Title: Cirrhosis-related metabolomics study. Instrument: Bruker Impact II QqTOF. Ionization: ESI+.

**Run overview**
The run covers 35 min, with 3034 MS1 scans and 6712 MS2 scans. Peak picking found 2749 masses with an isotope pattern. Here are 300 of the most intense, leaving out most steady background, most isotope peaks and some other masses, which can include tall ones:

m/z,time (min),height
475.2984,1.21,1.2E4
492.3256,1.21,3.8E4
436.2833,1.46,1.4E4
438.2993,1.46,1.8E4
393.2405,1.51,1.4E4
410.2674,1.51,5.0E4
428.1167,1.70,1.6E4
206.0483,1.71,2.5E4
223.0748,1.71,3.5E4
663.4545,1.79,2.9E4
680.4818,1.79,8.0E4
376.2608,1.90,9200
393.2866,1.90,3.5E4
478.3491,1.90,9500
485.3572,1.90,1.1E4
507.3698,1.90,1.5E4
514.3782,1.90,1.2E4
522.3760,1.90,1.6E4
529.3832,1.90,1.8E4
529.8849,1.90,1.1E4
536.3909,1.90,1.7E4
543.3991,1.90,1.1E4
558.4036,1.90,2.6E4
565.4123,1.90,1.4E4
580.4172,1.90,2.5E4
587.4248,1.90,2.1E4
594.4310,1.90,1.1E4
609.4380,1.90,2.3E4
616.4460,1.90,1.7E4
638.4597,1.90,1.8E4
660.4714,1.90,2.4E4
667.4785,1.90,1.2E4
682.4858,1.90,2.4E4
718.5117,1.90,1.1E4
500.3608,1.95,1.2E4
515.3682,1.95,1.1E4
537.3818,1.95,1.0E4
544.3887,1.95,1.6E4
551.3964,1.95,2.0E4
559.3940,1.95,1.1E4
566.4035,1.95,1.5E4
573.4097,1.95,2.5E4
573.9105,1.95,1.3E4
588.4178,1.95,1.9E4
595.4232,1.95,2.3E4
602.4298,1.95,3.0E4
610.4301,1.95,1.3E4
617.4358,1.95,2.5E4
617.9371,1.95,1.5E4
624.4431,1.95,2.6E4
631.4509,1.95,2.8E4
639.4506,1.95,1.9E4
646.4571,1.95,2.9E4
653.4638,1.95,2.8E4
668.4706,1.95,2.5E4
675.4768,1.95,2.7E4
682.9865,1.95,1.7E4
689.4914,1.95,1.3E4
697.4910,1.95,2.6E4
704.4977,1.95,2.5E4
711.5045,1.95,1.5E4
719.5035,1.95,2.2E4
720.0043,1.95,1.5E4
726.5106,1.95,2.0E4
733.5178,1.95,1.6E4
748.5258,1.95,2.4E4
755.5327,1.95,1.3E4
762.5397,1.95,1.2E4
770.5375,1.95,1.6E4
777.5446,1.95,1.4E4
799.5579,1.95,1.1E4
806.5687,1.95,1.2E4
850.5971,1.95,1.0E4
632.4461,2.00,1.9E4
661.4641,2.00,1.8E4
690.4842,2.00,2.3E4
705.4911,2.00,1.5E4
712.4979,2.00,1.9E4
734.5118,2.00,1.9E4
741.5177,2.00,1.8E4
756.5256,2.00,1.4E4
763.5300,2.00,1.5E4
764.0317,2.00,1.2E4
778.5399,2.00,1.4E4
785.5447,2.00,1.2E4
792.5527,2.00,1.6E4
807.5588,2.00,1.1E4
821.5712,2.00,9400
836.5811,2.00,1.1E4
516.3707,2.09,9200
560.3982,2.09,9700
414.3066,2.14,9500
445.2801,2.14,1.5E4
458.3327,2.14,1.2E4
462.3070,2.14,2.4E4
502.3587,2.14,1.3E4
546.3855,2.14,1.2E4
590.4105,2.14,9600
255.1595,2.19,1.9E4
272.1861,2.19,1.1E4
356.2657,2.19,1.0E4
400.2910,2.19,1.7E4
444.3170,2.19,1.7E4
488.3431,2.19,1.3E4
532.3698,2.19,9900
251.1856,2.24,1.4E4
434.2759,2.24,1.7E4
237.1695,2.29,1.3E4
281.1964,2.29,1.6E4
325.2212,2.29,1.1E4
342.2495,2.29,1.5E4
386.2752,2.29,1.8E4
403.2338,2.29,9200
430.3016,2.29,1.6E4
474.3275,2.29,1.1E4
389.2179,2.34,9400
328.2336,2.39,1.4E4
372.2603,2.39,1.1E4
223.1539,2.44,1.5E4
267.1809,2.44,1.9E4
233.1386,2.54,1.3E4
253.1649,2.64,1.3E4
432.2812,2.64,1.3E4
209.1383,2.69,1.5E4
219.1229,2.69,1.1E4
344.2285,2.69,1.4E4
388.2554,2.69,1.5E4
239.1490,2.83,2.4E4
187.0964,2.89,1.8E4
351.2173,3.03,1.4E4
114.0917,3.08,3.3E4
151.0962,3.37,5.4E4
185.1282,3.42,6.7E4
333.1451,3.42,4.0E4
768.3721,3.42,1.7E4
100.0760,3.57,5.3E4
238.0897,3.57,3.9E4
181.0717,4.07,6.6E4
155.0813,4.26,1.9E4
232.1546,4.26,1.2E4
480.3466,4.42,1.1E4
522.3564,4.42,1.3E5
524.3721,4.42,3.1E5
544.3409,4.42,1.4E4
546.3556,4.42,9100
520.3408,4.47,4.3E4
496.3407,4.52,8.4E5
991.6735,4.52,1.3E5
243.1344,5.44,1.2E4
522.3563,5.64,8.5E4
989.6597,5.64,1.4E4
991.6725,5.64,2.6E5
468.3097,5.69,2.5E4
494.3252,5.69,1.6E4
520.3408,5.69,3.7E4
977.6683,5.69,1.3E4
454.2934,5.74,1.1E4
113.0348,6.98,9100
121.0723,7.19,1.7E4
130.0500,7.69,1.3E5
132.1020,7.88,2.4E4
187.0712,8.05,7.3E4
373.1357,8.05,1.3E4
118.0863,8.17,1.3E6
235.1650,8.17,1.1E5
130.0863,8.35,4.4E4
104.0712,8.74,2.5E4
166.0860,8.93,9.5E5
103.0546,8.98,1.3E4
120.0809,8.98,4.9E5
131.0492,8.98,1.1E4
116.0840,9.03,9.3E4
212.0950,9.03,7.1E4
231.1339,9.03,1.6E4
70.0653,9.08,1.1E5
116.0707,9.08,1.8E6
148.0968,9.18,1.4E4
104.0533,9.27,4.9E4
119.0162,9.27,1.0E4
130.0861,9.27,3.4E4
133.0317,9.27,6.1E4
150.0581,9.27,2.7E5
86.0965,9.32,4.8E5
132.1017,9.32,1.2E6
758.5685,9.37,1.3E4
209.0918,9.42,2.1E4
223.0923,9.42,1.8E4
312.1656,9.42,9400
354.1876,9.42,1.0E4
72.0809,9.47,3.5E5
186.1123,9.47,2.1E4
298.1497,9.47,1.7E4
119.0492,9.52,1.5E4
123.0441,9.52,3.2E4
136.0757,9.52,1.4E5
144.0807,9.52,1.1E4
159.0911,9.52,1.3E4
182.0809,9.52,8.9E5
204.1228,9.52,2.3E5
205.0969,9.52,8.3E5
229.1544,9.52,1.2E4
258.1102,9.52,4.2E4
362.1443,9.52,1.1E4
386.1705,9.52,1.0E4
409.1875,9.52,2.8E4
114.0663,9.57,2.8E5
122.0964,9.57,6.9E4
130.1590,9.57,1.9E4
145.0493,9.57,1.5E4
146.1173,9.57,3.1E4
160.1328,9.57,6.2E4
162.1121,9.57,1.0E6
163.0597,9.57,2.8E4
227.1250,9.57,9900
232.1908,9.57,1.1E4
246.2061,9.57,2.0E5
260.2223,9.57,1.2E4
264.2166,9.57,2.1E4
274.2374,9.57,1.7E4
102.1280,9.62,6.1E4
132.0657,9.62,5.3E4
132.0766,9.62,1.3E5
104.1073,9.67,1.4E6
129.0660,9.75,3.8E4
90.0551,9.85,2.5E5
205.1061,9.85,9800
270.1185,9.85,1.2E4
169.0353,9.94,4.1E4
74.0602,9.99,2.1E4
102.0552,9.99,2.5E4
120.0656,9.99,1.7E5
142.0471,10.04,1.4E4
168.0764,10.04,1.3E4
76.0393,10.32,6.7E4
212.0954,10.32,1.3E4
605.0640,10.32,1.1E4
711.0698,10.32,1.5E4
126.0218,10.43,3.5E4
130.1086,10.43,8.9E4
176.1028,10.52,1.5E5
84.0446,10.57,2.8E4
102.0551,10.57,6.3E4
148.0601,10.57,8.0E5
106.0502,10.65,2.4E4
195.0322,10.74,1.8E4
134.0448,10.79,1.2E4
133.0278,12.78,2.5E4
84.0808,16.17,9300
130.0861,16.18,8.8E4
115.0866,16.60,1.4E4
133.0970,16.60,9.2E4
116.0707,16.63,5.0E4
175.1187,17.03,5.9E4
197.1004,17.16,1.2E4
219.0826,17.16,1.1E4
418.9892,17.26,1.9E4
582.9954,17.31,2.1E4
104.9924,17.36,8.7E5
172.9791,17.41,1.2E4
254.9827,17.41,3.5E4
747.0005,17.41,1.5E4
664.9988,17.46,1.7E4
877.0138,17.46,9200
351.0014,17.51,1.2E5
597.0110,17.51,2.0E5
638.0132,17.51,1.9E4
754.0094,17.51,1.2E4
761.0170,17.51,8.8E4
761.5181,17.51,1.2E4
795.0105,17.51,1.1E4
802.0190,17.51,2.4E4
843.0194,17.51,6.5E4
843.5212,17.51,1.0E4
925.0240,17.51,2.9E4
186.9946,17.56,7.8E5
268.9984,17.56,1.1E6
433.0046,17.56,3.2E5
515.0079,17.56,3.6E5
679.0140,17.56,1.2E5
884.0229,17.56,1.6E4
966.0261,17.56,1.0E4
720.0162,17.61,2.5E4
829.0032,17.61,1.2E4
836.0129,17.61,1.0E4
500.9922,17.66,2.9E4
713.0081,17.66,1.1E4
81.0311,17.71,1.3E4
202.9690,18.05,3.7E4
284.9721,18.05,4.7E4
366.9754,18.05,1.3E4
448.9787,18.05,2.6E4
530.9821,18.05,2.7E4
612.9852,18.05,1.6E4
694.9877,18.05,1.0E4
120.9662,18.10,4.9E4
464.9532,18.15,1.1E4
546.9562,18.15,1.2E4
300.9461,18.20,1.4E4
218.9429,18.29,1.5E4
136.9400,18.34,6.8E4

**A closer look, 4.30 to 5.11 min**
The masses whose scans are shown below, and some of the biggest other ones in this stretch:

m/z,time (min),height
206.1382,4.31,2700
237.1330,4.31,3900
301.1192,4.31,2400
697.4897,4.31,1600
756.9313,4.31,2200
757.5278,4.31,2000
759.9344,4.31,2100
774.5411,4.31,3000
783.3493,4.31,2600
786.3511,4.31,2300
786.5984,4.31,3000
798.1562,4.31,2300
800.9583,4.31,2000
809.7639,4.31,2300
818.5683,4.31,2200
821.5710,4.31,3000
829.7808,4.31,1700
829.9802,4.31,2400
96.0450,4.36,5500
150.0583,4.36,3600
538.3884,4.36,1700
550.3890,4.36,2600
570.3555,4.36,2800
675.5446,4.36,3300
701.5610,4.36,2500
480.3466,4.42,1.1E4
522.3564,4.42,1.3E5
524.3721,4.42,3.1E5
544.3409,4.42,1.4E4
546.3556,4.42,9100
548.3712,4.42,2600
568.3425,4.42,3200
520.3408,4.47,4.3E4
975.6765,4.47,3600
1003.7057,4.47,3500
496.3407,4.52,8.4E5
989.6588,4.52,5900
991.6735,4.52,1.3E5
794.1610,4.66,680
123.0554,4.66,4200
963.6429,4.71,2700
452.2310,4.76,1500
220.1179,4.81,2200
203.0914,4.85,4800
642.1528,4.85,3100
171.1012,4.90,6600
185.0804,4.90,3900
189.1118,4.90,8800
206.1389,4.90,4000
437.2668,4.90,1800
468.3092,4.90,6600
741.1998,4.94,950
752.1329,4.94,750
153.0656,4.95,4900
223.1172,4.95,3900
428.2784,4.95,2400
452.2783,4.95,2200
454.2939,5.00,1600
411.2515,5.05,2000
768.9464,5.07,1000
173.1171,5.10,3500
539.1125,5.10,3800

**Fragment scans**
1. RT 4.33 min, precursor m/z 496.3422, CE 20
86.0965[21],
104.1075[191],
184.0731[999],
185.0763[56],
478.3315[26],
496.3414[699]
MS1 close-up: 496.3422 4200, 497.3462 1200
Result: [M+H]+ of LPC 16:0, C24H50NO7P (rule-based lipid annotation). The spectrum gives chain length, not branching or attachment site.
Peak assignments:
104.1075 C5H14NO+
184.0731 C5H15NO4P+
496.3414 precursor

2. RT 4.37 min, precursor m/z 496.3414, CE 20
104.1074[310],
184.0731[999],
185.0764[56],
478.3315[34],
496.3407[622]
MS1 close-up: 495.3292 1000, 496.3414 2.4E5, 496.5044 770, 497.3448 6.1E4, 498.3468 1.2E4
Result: Fragments are those of a lysophosphatidylcholine. Mass fits LPC 16:0, C24H50NO7P, as [M+H]+.
Peak assignments:
104.1074 C5H14NO+
184.0731 C5H15NO4P+
496.3407 precursor

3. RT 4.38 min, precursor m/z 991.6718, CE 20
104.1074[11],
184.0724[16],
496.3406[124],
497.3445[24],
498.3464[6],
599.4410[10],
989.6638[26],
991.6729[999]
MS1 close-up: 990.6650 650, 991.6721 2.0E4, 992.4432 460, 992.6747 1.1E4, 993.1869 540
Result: Comes out with scan 1, and the two masses fit one molecule, C24H50NO7P, as [M+H]+ there and [2M+H]+ here. That would make the ion C48H101N2O14P2+.
Peak assignments:
104.1074 C5H14NO+
184.0724 C5H15NO4P+
991.6729 precursor

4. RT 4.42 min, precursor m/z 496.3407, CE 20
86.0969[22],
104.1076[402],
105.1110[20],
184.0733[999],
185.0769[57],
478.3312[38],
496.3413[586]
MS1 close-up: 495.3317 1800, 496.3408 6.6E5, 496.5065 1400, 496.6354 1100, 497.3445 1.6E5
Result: lysophosphatidylcholine; LPC 16:0; C24H50NO7P; [M+H]+.
Peak assignments:
104.1076 C5H14NO+
184.0733 C5H15NO4P+
496.3413 precursor

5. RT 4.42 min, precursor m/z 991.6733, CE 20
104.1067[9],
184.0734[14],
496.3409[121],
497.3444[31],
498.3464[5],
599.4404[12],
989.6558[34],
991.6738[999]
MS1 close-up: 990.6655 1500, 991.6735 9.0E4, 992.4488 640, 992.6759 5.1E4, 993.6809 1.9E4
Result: Elutes with scan 1, and together they fit one molecule, C24H50NO7P, as [M+H]+ there and [2M+H]+ here. That would make the ion C48H101N2O14P2+.
Peak assignments:
104.1067 C5H14NO+
184.0734 C5H15NO4P+
991.6738 precursor

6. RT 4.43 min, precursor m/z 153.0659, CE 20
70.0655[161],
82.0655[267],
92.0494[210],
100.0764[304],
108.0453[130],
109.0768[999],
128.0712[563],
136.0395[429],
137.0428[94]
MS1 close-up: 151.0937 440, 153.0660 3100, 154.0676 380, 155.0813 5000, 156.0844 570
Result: Tentatively N1-Methyl-4-pyridone-3-carboxamide, Cn1ccc(=O)c(C(N)=O)c1 (C7H8N2O2, [M+H]+). (p = 0.69). Likely class: Pyridines and derivatives.
Peak assignments:
70.0655 C4H8N+ (loss of C3HNO2)
82.0655 C5H8N+ (loss of C2HNO2)
92.0494 C6H6N+ (loss of CH3NO2)
108.0453 C6H6NO+ (loss of CH3NO)
109.0768 C6H9N2+ (loss of CO2)
136.0395 C7H6NO2+ (loss of NH3)
Possible structures for C7H8N2O2 [M+H]+ (probability):
N1-Methyl-4-pyridone-3-carboxamide, Cn1ccc(=O)c(C(N)=O)c1 0.69
3,4-Diaminobenzoic acid, Nc1ccc(C(=O)O)cc1N 0.04
none of these 0.27

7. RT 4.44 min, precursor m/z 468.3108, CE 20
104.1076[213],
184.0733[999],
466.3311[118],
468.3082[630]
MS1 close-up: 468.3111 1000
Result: Best ion formula, uncertain: C22H47NO7P+. (p = 0.62). Likely class: Glycerophospholipids.
Peak assignments:
104.1076 C5H14NO+
184.0733 C5H15NO4P+
468.3082 precursor

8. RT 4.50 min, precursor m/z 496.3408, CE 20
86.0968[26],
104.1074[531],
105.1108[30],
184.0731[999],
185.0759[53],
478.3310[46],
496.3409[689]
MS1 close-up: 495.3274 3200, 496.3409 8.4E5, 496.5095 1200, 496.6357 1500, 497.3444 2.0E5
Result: Lipid: LPC 16:0 (C24H50NO7P, [M+H]+).
Peak assignments:
104.1074 C5H14NO+
184.0731 C5H15NO4P+
478.3310 C24H49NO6P+ (loss of H2O)
496.3409 precursor

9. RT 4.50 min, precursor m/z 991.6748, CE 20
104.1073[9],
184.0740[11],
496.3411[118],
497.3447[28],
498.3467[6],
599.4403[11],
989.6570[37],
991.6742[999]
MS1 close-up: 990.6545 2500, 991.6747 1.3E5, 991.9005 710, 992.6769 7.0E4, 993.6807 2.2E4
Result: Elutes with scan 1, and the two masses fit one molecule, C24H50NO7P, as [M+H]+ there and [2M+H]+ here. That would make the ion C48H101N2O14P2+.
Peak assignments:
104.1073 C5H14NO+
991.6742 precursor

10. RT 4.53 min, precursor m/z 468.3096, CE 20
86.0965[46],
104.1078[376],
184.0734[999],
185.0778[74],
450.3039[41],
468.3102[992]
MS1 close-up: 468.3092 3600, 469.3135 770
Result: Level 3: LPC 14:0 | C22H46NO7P | [M+H]+.
Peak assignments:
86.0965 C5H12N+
104.1078 C5H14NO+
184.0734 C5H15NO4P+
450.3039 C22H45NO6P+ (loss of H2O)
468.3102 precursor

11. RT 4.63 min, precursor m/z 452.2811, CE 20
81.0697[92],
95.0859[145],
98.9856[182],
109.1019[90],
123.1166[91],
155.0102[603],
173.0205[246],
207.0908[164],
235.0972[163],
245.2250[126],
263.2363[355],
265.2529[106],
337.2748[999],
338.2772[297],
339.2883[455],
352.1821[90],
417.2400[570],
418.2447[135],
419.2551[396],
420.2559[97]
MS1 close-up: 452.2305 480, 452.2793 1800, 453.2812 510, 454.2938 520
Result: Best ion formula, uncertain: C21H43NO7P+. (p = 0.73). Likely class: Glycerophospholipids.
Peak assignments:
81.0697 C6H9+
95.0859 C7H11+
98.9856 H4O4P+
109.1019 C8H13+
123.1166 C9H15+
155.0102 C3H8O5P+
173.0205 C3H10O6P+
235.0972 C13H15O4+
245.2250 C18H29+
263.2363 C18H31O+
265.2529 C18H33O+
417.2400 C21H38O6P+ (loss of H2O + NH3)

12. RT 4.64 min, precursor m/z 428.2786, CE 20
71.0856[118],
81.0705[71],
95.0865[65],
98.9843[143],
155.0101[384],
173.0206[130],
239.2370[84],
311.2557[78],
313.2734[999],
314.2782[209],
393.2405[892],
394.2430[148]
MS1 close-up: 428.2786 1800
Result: Ion formula C19H43NO7P+; adduct and structure open. (p = 0.98). Likely class: Glycerophospholipids.
Peak assignments:
71.0856 C5H11+
81.0705 C6H9+
95.0865 C7H11+
98.9843 H4O4P+
155.0101 C3H8O5P+
173.0206 C3H10O6P+
239.2370 C16H31O+
393.2405 C19H38O6P+ (loss of H2O + NH3)

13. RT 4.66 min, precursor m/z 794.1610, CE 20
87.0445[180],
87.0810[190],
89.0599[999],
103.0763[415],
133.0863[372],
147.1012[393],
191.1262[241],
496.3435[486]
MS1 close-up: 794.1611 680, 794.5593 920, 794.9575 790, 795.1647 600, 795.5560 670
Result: Low-mass fragments fit 89.0599 C4H9O2+, 87.0445 C4H7O2+. No formula scored well. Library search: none. The spectrum may be mixed.

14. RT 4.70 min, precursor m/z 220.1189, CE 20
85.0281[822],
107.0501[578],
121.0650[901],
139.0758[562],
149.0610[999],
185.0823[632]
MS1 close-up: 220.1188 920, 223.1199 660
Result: Likely formula C9H14O5 ([M+NH4]+, ion C9H18NO5+). (p = 0.95).
Peak assignments:
85.0281 C4H5O2+
107.0501 C7H7O+
121.0650 C8H9O+
139.0758 C8H11O2+
149.0610 C9H9O2+
185.0823 C9H13O4+ (loss of H2O + NH3)

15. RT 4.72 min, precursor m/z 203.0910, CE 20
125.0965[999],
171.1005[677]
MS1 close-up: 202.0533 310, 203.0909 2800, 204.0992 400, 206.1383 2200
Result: Comes out with scan 14, and together they fit one molecule, C9H14O5, as [M+NH4]+ there and [M+H]+ here. The ion is then C9H15O5+.
Peak assignments:
125.0965 C8H13O+ (loss of CH2O4)

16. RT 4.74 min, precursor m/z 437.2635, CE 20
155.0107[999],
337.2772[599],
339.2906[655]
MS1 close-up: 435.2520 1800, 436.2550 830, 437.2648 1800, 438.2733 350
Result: Likely formula C21H41O7P ([M+H]+, ion C21H42O7P+). (p = 0.85). Likely class: Glycerophospholipids. A better scan would help confirm this.
Peak assignments:
155.0107 C3H8O5P+
337.2772 C21H37O3+
339.2906 C21H39O3+ (loss of H3PO4)

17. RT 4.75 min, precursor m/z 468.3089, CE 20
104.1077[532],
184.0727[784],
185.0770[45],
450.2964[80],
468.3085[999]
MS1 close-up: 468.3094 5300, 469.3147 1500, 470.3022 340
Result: Ion formula C22H47NO7P+; adduct and structure open. (p = 1.00). Likely class: Glycerophospholipids.
Peak assignments:
104.1077 C5H14NO+
184.0727 C5H15NO4P+
450.2964 C22H45NO6P+ (loss of H2O)
468.3085 precursor

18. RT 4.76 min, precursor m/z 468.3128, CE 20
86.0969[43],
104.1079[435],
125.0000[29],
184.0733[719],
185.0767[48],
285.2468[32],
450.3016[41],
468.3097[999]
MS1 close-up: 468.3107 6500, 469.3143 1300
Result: [M]+ of LPC 14:0, C22H47NO7P; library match, given at the level the spectrum supports. Compound class: lysophosphatidylcholine.
Peak assignments:
86.0969 C5H12N+
104.1079 C5H14NO+
125.0000 C2H6O4P+
184.0733 C5H15NO4P+
450.3016 C22H45NO6P+ (loss of H2O)
468.3097 precursor

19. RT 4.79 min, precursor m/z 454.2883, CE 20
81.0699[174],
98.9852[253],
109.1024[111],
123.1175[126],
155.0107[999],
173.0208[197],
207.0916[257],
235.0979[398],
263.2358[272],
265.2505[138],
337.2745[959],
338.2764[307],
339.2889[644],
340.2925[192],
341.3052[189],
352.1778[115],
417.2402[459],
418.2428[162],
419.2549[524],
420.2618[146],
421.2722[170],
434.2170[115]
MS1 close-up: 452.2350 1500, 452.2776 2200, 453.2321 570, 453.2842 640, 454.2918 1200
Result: Best ion formula, uncertain: C21H45NO7P+. This ion alone may not settle the call. (p = 0.85).
Peak assignments:
81.0699 C6H9+
98.9852 H4O4P+
109.1024 C8H13+
123.1175 C9H15+
155.0107 C3H8O5P+
173.0208 C3H10O6P+
235.0979 C13H15O4+
263.2358 C18H31O+
265.2505 C18H33O+
419.2549 C21H40O6P+ (loss of H2O + NH3)

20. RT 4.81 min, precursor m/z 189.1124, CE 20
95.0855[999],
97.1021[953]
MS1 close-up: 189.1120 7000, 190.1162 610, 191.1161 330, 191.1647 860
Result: Tentatively Azelaic acid, O=C(O)CCCCCCCC(=O)O (C9H16O4, [M+H]+). (p = 0.57). Likely class: Fatty Acyls. This ion alone may not settle the call.
Peak assignments:
95.0855 C7H11+ (loss of C2H6O4)
97.1021 C7H13+ (loss of C2H4O4)

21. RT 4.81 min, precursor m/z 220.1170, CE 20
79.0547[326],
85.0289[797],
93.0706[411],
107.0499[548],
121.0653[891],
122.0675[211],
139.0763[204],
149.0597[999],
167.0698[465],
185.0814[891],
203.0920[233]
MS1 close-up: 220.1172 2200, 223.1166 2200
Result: Likely formula C9H14O5 ([M+NH4]+, ion C9H18NO5+). (p = 0.98).
Peak assignments:
79.0547 C6H7+
85.0289 C4H5O2+
93.0706 C7H9+
107.0499 C7H7O+
121.0653 C8H9O+
139.0763 C8H11O2+
149.0597 C9H9O2+
167.0698 C9H11O3+ (loss of 2 H2O + NH3)
185.0814 C9H13O4+ (loss of H2O + NH3)
203.0920 C9H15O5+ (loss of NH3)

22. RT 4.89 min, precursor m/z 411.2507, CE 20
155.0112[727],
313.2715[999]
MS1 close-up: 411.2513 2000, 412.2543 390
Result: Probably LPA 16:0, C19H39O7P, as [M+H]+. (p = 0.77).
Peak assignments:
155.0112 C3H8O5P+
313.2715 C19H37O3+ (loss of H3PO4)

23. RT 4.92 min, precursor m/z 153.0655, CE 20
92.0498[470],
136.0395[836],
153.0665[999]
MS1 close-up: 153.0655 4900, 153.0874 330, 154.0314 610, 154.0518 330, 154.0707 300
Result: Likely formula C7H8N2O2 ([M+H]+, ion C7H9N2O2+). A better scan would help confirm this. (p = 0.84).
Peak assignments:
92.0498 C6H6N+ (loss of CH3NO2)
136.0395 C7H6NO2+ (loss of NH3)
153.0665 precursor
Possible structures for C7H8N2O2 [M+H]+ (probability):
N1-Methyl-4-pyridone-3-carboxamide, Cn1ccc(=O)c(C(N)=O)c1 0.35
N1-Methyl-2-pyridone-5-carboxamide, Cn1cc(C(N)=O)ccc1=O 0.03
none of these 0.62

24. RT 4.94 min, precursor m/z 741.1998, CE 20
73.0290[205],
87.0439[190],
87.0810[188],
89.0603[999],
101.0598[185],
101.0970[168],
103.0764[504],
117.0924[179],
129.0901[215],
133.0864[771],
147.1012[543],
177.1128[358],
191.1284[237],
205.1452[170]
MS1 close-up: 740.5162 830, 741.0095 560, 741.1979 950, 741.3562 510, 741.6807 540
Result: Low-mass fragments fit 89.0603 C4H9O2+, 87.0439 C4H7O2+, 73.0290 C3H5O2+. No formula scored well. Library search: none. The spectrum may be mixed.

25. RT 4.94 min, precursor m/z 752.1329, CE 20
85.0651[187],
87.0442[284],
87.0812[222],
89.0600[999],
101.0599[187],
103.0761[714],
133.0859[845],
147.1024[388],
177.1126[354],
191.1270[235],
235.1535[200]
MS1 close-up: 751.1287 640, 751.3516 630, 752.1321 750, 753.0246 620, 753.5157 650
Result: Low-mass fragments fit 89.0600 C4H9O2+, 87.0442 C4H7O2+. No formula scored well. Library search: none. The spectrum may be mixed.

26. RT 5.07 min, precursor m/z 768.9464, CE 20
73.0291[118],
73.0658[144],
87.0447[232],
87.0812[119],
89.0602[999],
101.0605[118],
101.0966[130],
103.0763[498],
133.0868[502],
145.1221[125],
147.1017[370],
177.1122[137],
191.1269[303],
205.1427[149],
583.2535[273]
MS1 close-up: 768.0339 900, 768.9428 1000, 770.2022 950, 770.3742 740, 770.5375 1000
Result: Low-mass fragments fit 89.0602 C4H9O2+, 87.0447 C4H7O2+, 73.0291 C3H5O2+. No formula scored well. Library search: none. The spectrum may be mixed.

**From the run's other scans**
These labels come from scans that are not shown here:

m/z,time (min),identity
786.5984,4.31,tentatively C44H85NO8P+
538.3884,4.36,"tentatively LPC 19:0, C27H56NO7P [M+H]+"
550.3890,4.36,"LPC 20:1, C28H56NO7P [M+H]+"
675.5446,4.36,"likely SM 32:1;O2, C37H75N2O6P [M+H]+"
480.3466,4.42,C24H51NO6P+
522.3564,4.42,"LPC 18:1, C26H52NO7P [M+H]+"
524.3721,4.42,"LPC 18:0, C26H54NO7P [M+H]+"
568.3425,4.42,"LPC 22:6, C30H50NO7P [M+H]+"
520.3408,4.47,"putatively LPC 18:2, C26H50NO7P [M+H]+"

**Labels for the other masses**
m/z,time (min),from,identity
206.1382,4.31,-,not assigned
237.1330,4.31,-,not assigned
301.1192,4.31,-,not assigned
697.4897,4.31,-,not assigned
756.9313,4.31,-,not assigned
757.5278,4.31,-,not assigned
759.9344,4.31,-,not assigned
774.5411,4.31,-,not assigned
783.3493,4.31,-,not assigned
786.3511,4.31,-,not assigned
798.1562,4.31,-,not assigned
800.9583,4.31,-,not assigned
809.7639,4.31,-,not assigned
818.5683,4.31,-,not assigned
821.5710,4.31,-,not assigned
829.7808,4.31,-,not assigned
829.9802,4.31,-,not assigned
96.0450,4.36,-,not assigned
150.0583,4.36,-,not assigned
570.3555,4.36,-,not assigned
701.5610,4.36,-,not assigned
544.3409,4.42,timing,probably [M+Na]+ of the molecule that gives 522.3564 (LPC 18:1)
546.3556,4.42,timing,probably [M+Na]+ of the molecule that gives 524.3721 (LPC 18:0)
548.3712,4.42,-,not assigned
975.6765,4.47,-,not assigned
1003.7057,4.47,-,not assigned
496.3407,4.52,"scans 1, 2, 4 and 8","LPC 16:0, C24H50NO7P [M+H]+"
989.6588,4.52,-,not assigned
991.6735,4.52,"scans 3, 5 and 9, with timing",probably [2M+H]+ of the molecule that gives 496.3407 (LPC 16:0)
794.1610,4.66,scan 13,not assigned
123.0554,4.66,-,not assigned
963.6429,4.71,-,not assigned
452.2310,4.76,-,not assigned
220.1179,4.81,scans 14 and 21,probably C9H14O5 [M+NH4]+
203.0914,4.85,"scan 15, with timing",probably [M+H]+ of the molecule that gives 220.1179 (C9H14O5)
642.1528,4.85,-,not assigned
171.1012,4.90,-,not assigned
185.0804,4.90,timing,probably [M+H-H2O]+ of the molecule that gives 220.1179 (C9H14O5)
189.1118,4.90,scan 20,"tentatively Azelaic acid, C9H16O4 [M+H]+"
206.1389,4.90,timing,probably [M+NH4]+ of the molecule that gives 189.1118 (tentatively Azelaic acid)
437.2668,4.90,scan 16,probably C21H41O7P [M+H]+
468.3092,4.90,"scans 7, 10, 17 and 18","LPC 14:0, C22H46NO7P [M+H]+"
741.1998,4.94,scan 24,not assigned
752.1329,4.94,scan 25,not assigned
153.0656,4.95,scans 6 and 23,"tentatively N1-Methyl-4-pyridone-3-carboxamide, C7H8N2O2 [M+H]+"
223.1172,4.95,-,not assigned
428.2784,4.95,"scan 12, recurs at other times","C19H43NO7P+ (perhaps background, or a peak's tail)"
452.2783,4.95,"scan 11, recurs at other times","tentatively C21H43NO7P+ (perhaps background, or a peak's tail)"
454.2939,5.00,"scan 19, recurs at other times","tentatively C21H45NO7P+ (perhaps background, or a peak's tail)"
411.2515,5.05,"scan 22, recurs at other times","likely LPA 16:0, C19H39O7P [M+H]+ (perhaps background, or a peak's tail)"
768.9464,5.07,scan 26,not assigned
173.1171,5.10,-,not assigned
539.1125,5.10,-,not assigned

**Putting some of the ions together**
- At 4.42 min, 2 masses probably come from one molecule, LPC 18:0 (C26H54NO7P): 524.3721 [M+H]+ and 546.3556 [M+Na]+.
- At 4.42 min, 2 masses probably come from one molecule, LPC 18:1 (C26H52NO7P): 522.3564 [M+H]+ and 544.3409 [M+Na]+.
- At 4.52 min, 2 masses probably come from one molecule, LPC 16:0 (C24H50NO7P): 496.3407 [M+H]+ and 991.6735 [2M+H]+.
- At 4.81 min, 3 masses probably come from one molecule, C9H14O5: 220.1179 [M+NH4]+, 203.0914 [M+H]+ and 185.0804 [M+H-H2O]+.
- At 4.90 min, 2 masses probably come from one molecule, tentatively Azelaic acid (C9H16O4): 189.1118 [M+H]+ and 206.1389 [M+NH4]+.